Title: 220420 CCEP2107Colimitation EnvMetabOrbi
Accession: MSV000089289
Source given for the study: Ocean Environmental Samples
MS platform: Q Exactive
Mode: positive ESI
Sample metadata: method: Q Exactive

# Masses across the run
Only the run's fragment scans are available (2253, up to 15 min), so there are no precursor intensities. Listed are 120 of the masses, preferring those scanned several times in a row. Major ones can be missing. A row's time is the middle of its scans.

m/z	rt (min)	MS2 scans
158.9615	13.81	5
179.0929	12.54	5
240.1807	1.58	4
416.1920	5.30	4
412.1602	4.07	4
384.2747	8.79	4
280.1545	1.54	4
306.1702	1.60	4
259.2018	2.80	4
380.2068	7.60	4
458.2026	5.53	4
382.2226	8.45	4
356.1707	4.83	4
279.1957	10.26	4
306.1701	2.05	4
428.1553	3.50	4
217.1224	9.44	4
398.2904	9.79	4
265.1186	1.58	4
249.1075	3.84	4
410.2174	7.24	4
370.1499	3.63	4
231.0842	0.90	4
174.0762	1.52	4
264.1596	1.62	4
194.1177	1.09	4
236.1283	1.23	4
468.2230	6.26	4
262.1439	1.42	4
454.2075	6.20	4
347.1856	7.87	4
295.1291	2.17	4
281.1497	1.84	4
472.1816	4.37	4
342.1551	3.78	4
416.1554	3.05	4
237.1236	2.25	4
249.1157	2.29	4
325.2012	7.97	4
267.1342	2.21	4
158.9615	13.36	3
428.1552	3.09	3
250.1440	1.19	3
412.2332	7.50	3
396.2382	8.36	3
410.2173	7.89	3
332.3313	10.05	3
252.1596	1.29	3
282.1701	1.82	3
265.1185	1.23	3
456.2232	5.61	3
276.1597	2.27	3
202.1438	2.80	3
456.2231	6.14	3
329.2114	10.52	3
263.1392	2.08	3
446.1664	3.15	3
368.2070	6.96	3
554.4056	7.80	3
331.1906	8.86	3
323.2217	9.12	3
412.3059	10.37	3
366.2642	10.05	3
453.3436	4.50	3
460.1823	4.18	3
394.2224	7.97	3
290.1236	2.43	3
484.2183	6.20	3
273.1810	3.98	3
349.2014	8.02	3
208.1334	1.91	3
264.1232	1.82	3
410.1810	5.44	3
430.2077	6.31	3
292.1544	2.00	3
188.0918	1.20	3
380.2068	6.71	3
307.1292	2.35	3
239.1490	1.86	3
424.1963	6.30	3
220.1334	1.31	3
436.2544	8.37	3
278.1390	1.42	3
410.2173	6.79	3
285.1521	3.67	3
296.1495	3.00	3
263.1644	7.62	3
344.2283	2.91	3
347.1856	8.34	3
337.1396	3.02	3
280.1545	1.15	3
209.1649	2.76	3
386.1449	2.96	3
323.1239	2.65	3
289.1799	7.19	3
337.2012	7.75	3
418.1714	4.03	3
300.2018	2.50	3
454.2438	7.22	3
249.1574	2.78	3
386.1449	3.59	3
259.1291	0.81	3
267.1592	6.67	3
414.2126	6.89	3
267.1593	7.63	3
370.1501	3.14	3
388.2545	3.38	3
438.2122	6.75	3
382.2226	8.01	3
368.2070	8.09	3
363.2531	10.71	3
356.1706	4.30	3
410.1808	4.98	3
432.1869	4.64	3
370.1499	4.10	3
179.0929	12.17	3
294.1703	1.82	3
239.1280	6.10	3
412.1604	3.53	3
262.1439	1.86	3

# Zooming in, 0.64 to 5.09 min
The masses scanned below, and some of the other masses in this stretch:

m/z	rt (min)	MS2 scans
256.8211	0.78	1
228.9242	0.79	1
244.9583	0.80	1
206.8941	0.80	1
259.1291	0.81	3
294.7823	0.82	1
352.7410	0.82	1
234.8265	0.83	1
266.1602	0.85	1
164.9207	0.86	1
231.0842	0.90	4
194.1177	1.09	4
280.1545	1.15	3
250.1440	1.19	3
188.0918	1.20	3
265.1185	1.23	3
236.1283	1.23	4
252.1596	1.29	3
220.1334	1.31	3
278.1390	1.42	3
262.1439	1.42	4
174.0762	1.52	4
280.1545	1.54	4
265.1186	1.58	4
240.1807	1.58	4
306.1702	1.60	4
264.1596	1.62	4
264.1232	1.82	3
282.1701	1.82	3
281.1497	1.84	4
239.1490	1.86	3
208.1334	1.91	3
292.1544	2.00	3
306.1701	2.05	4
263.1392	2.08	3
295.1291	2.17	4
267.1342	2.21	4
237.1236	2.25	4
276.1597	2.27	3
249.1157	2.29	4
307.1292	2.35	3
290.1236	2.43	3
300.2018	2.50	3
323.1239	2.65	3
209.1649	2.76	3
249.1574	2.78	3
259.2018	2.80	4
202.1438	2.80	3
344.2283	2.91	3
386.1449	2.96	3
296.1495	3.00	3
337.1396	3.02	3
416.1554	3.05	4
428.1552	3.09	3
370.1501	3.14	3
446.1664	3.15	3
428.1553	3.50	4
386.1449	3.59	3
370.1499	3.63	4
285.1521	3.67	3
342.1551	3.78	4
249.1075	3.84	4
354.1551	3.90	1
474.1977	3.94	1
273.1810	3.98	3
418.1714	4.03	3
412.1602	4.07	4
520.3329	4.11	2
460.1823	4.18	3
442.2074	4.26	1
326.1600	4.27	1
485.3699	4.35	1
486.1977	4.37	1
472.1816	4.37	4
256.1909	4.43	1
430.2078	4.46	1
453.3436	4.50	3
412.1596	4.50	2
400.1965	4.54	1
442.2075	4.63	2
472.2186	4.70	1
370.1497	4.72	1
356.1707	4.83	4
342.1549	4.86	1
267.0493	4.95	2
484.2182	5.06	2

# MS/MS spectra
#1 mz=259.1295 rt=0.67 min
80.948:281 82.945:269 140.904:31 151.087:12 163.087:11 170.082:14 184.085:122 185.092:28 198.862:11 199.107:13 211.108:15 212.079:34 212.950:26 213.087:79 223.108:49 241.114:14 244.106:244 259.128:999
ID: Ion C11H19N2O5+, likely [M+H]+ of C11H18N2O5; structure open.

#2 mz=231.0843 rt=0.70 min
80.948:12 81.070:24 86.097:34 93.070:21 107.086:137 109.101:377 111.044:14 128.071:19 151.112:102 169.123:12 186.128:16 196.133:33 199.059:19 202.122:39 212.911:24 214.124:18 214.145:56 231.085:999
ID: Ion C8H16NaO6+, likely [M+Na]+ of C8H16O6; structure open. This scan alone may not settle the call. (p = 0.81).
Peak formulas, by exact mass: 81.070: C6H9+; 93.070: C7H9+; 231.085: C8H16NaO6+ (precursor)

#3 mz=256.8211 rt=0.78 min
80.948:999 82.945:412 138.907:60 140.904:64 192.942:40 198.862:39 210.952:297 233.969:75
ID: Reads as inorganic or metal-containing ion. (p = 0.80)

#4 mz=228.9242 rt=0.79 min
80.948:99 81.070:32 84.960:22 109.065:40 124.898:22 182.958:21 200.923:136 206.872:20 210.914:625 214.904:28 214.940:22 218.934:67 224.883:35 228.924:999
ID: Reads as inorganic or metal-containing ion. (p = 0.80)

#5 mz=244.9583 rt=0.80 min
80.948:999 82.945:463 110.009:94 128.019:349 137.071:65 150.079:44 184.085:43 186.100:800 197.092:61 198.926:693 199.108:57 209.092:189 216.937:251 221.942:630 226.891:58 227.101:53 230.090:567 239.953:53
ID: Reads as inorganic or metal-containing ion. This scan alone may not settle the call. (p = 0.78)

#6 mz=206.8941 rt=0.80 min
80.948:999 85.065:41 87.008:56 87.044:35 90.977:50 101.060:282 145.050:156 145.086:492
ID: Likely salt cluster ion: CHO2Cl2Na4+. (p = 0.93)

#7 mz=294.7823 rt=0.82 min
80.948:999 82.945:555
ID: Reads as inorganic or metal-containing ion. (p = 0.80)

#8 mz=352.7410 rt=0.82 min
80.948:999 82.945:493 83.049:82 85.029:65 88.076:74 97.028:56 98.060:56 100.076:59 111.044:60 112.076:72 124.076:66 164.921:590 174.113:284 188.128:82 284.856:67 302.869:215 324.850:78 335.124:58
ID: Reads as inorganic or metal-containing ion. (p = 0.80)

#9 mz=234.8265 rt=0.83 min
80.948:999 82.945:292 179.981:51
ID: Reads as inorganic or metal-containing ion. (p = 0.80)

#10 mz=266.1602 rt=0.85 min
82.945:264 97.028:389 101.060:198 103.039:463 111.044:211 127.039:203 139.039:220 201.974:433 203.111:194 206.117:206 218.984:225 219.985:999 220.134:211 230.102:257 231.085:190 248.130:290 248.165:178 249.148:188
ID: Ion formula probably C11H24NO6+. This scan alone may not settle the call.

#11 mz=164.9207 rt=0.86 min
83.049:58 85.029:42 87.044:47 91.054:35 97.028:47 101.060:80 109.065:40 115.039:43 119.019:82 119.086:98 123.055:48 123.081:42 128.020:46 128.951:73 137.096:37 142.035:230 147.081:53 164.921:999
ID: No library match. No formula scored well.

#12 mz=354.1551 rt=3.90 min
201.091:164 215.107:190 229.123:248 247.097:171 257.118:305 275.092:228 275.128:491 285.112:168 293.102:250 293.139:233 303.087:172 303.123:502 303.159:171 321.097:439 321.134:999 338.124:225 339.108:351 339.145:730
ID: Ion formula probably C17H24NO7+. (p = 0.81).
Peak formulas, by exact mass: 201.091: C13H13O2+ (loss of C4H11NO5); 215.107: C14H15O2+ (loss of C3H9NO5); 229.123: C15H17O2+ (loss of C2H7NO5); 247.097: C14H15O4+ (loss of C3H9NO3); 257.118: C16H17O3+; 275.092: C15H15O5+; 275.128: C16H19O4+ (loss of CH5NO3); 293.102: C15H17O6+ (loss of C2H7NO); 293.139: C16H21O5+ (loss of CH3NO2); 338.124: C16H20NO7+ (loss of CH4)

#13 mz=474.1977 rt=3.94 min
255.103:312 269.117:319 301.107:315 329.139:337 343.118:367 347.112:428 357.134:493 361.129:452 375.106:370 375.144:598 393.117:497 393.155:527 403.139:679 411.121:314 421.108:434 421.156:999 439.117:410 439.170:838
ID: Ion C21H32NO11+, likely [M+NH4]+ of C21H28O11; structure open. (p = 0.93).
Peak formulas, by exact mass: 329.139: C19H21O5+; 343.118: C19H19O6+; 347.112: C18H19O7+; 357.134: C20H21O6+; 361.129: C19H21O7+; 375.144: C20H23O7+; 393.117: C19H21O9+; 393.155: C20H25O8+; 403.139: C21H23O8+

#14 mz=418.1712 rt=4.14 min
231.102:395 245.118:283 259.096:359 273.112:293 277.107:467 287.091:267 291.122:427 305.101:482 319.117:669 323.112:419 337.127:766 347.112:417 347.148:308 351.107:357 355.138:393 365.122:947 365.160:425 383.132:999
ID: Ion C18H28NO10+, likely [M+NH4]+ of C18H24O10; structure open.

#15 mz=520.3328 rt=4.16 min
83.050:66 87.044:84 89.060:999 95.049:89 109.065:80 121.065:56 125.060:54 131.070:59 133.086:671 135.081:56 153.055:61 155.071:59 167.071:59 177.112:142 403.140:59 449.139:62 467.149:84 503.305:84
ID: Ion formula probably C22H50NO12+. Another ion of the same compound would help confirm this. (p = 0.74).
Peak formulas, by exact mass: 83.050: C5H7O+; 87.044: C4H7O2+; 89.060: C4H9O2+; 95.049: C6H7O+; 109.065: C7H9O+; 121.065: C8H9O+; 125.060: C7H9O2+; 131.070: C6H11O3+; 135.081: C9H11O+; 153.055: C8H9O3+; 155.071: C8H11O3+; 167.071: C9H11O3+; 177.112: C8H17O4+

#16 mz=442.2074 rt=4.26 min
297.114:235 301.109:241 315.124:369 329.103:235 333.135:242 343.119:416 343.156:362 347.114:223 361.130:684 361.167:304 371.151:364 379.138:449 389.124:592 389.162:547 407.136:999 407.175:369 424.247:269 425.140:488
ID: Ion formula C21H32NO9+; adduct and structure open. This scan alone may not settle the call.

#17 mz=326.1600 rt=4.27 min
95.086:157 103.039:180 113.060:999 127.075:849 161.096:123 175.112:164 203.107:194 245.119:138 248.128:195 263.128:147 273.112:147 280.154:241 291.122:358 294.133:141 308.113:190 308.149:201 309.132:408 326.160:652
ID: Ion C16H24NO6+, likely [M+H]+ of C16H23NO6; structure open. (p = 0.85).
Peak formulas, by exact mass: 95.086: C7H11+; 103.039: C4H7O3+; 113.060: C6H9O2+; 127.075: C7H11O2+ (loss of C9H13NO4); 161.096: C11H13O+ (loss of C5H11NO5); 175.112: C12H15O+ (loss of C4H9NO5); 203.107: C13H15O2+ (loss of C3H9NO4); 248.128: C14H18NO3+ (loss of C2H6O3); 263.128: C15H19O4+ (loss of CH5NO2); 273.112: C16H17O4+ (loss of 2 H2O + NH3); 280.154: C15H22NO4+ (loss of CH2O2); 291.122: C16H19O5+ (loss of H2O + NH3); 294.133: C15H20NO5+ (loss of CH4O); 308.149: C16H22NO5+ (loss of H2O); 326.160: C16H24NO6+ (precursor)

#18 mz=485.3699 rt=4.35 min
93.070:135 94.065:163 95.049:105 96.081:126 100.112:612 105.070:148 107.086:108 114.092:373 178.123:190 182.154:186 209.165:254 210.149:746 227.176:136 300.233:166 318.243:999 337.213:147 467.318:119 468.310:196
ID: Ion C25H49N4O5+, likely [M+H]+ of C25H48N4O5; structure open. This scan alone may not settle the call. (p = 0.88).
Peak formulas, by exact mass: 93.070: C7H9+; 94.065: C6H8N+; 95.049: C6H7O+; 96.081: C6H10N+; 100.112: C6H14N+; 105.070: C8H9+; 107.086: C8H11+; 114.092: C6H12NO+; 178.123: C11H16NO+; 182.154: C11H20NO+; 209.165: C12H21N2O+; 210.149: C12H20NO2+; 227.176: C12H23N2O2+

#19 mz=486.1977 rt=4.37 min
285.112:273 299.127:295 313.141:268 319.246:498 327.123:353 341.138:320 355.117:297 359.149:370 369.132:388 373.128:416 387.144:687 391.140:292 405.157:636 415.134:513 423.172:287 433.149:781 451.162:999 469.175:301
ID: Ion formula C22H32NO11+; adduct and structure open.

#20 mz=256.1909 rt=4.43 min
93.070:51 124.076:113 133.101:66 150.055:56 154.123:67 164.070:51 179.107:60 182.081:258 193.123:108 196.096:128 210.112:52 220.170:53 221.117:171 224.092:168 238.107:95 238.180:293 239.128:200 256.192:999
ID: Ion formula probably C14H26NO3+.

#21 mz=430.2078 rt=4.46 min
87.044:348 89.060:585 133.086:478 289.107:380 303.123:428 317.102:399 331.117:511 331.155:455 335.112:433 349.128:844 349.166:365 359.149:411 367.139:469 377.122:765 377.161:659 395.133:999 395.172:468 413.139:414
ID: Ion C20H32NO9+, likely [M+NH4]+ of C20H28O9; structure open. (p = 0.74).
Peak formulas, by exact mass: 87.044: C4H7O2+; 89.060: C4H9O2+; 303.123: C17H19O5+; 317.102: C17H17O6+; 331.117: C18H19O6+; 331.155: C19H23O5+; 335.112: C17H19O7+; 349.128: C18H21O7+; 349.166: C19H25O6+; 359.149: C20H23O6+; 367.139: C18H23O8+; 377.161: C20H25O7+ (loss of 2 H2O + NH3)

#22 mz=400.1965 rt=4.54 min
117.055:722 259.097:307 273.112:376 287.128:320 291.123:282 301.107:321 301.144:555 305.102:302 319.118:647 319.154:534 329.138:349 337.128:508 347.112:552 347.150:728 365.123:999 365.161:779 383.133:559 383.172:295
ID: Ion C19H30NO8+, likely [M+NH4]+ of C19H26O8; structure open. (p = 0.97).
Peak formulas, by exact mass: 117.055: C5H9O3+; 273.112: C16H17O4+; 287.128: C17H19O4+; 291.123: C16H19O5+; 301.107: C17H17O5+; 301.144: C18H21O4+; 305.102: C16H17O6+; 319.118: C17H19O6+; 319.154: C18H23O5+; 329.138: C19H21O5+; 337.128: C17H21O7+; 347.150: C19H23O6+ (loss of 2 H2O + NH3); 365.161: C19H25O7+ (loss of H2O + NH3)

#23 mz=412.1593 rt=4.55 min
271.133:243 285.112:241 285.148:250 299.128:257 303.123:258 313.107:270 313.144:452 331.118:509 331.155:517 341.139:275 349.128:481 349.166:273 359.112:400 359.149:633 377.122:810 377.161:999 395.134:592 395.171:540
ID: Ion C19H26NO9+, likely [M+NH4]+ of C19H22O9; structure open. (p = 0.91).
Peak formulas, by exact mass: 271.133: C17H19O3+ (loss of C2H7NO6); 285.112: C17H17O4+; 285.148: C18H21O3+ (loss of CH5NO6); 299.128: C18H19O4+; 303.123: C17H19O5+ (loss of C2H7NO4); 313.107: C18H17O5+; 331.118: C18H19O6+; 349.128: C18H21O7+ (loss of CH5NO2); 359.112: C19H19O7+ (loss of 2 H2O + NH3); 395.134: C19H23O9+ (loss of NH3)

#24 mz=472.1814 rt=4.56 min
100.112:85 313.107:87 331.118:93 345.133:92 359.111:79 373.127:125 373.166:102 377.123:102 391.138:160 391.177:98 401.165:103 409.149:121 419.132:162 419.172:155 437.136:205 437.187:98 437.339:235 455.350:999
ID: Ion C21H30NO11+, likely [M+NH4]+ of C21H26O11; structure open. Much of the strong signal is not assigned to this ion.

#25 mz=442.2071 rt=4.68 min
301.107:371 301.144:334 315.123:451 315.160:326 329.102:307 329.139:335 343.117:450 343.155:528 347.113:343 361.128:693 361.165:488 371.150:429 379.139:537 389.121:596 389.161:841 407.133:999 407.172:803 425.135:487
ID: Ion C21H32NO9+, likely [M+NH4]+ of C21H28O9; structure open. (p = 0.92).
Peak formulas, by exact mass: 301.144: C18H21O4+; 315.123: C18H19O5+; 315.160: C19H23O4+; 329.102: C18H17O6+; 329.139: C19H21O5+; 343.117: C19H19O6+; 343.155: C20H23O5+; 347.113: C18H19O7+; 361.128: C19H21O7+; 361.165: C20H25O6+; 371.150: C21H23O6+; 379.139: C19H23O8+; 389.161: C21H25O7+ (loss of 2 H2O + NH3)

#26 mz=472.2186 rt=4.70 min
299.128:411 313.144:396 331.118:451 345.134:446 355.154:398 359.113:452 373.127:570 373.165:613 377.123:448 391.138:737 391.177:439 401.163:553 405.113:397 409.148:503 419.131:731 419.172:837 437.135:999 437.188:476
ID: Ion C22H34NO10+, likely [M+NH4]+ of C22H30O10; structure open.

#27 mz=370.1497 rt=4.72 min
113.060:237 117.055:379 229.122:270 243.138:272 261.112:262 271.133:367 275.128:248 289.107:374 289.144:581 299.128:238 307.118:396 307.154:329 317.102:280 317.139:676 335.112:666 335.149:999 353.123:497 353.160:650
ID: Ion C17H24NO8+, likely [M+NH4]+ of C17H20O8; structure open. (p = 0.86).
Peak formulas, by exact mass: 113.060: C6H9O2+; 117.055: C5H9O3+; 229.122: C15H17O2+ (loss of C2H7NO6); 243.138: C16H19O2+ (loss of CH5NO6); 261.112: C15H17O4+ (loss of C2H7NO4); 275.128: C16H19O4+ (loss of CH5NO4); 289.107: C16H17O5+; 307.118: C16H19O6+ (loss of CH5NO2); 317.102: C17H17O6+ (loss of 2 H2O + NH3); 335.112: C17H19O7+ (loss of H2O + NH3); 353.123: C17H21O8+ (loss of NH3)

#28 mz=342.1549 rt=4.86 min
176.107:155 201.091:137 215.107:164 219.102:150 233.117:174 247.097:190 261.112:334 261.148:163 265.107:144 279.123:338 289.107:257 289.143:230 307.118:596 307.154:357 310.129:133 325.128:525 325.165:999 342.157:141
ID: Ion C16H24NO7+, likely [M+NH4]+ of C16H20O7; structure open. (p = 0.97).
Peak formulas, by exact mass: 176.107: C11H14NO+ (loss of C5H10O6); 201.091: C13H13O2+; 215.107: C14H15O2+; 219.102: C13H15O3+ (loss of C3H9NO4); 233.117: C14H17O3+ (loss of C2H7NO4); 247.097: C14H15O4+; 261.112: C15H17O4+; 265.107: C14H17O5+ (loss of C2H7NO2); 279.123: C15H19O5+ (loss of CH5NO2); 289.107: C16H17O5+ (loss of 2 H2O + NH3); 307.118: C16H19O6+ (loss of H2O + NH3); 310.129: C15H20NO6+ (loss of CH4O); 325.128: C16H21O7+ (loss of NH3); 342.157: C16H24NO7+ (precursor)

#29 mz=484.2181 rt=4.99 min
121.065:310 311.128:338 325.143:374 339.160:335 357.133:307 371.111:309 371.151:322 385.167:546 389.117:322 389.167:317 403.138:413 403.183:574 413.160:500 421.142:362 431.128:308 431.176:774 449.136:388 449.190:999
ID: Ion formula C23H34NO10+; adduct and structure open.

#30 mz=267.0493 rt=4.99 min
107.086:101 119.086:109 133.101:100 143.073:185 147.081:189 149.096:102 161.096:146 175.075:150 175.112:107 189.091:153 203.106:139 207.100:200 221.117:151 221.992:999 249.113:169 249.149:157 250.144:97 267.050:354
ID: Ion C12H16BrN2+, likely [M+H]+ of C12H15BrN2; structure open.

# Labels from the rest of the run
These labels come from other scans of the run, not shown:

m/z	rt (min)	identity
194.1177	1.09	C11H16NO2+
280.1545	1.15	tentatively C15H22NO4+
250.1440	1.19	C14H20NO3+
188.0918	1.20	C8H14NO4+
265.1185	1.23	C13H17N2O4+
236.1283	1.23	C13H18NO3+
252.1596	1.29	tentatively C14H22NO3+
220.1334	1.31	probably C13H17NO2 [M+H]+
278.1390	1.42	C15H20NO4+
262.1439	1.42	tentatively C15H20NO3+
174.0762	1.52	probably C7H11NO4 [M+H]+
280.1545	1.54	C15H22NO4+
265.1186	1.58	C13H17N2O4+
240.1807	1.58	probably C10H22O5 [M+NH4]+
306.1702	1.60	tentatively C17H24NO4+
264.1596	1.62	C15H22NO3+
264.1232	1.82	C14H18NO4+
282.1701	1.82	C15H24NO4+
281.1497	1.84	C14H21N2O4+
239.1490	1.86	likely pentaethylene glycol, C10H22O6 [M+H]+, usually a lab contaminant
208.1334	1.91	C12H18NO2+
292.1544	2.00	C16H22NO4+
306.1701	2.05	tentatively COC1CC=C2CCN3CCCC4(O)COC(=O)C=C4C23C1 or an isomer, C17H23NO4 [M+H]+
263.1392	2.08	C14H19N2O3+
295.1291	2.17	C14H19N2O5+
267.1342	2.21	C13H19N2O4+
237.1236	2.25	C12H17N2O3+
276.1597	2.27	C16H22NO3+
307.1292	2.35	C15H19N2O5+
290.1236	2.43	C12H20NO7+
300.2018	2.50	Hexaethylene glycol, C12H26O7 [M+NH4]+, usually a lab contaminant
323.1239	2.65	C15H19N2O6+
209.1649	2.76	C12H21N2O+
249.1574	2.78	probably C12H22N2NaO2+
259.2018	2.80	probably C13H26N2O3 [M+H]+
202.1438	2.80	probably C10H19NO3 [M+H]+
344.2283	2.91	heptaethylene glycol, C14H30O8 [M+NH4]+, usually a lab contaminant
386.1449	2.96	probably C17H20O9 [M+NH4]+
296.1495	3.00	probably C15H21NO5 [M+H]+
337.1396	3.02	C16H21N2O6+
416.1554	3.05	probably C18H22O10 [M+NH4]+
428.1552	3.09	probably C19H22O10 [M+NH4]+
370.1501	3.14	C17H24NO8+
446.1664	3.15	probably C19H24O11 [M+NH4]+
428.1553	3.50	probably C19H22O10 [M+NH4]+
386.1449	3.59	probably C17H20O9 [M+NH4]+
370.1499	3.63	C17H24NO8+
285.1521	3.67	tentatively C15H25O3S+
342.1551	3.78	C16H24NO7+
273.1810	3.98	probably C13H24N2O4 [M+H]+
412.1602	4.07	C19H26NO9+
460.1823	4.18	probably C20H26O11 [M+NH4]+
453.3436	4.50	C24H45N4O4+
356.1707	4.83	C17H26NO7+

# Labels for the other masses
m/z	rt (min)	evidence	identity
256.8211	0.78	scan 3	probably an inorganic or metal-containing ion
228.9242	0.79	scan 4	probably an inorganic or metal-containing ion
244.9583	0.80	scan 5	probably an inorganic or metal-containing ion
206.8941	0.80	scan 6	probably a salt cluster ion
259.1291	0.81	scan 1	probably C11H18N2O5 [M+H]+
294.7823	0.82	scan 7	probably an inorganic or metal-containing ion
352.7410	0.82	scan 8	probably an inorganic or metal-containing ion
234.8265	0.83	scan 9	probably an inorganic or metal-containing ion
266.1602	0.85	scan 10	tentatively C11H24NO6+
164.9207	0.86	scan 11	unknown
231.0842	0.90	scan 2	probably C8H16O6 [M+Na]+
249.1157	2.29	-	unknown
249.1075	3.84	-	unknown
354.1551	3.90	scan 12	tentatively C17H24NO7+
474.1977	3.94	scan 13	probably C21H28O11 [M+NH4]+
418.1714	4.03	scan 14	probably C18H24O10 [M+NH4]+
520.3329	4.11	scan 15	tentatively C22H50NO12+
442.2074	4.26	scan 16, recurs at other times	probably C21H32NO9+ (perhaps background, or a peak's tail)
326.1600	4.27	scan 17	probably C16H23NO6 [M+H]+
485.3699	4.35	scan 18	probably C25H48N4O5 [M+H]+
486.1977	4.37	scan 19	probably C22H32NO11+
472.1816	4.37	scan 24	probably C21H26O11 [M+NH4]+ (the spectrum may be mixed)
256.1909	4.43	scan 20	tentatively C14H26NO3+
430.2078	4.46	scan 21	probably C20H28O9 [M+NH4]+
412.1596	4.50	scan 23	probably C19H22O9 [M+NH4]+
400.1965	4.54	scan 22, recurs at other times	probably C19H26O8 [M+NH4]+ (perhaps background, or a peak's tail)
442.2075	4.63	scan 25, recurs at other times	probably C21H28O9 [M+NH4]+ (perhaps background, or a peak's tail)
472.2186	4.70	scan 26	probably C22H30O10 [M+NH4]+
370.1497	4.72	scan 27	probably C17H20O8 [M+NH4]+
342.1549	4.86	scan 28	probably C16H20O7 [M+NH4]+
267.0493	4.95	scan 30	probably C12H15BrN2 [M+H]+
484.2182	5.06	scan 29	probably C23H34NO10+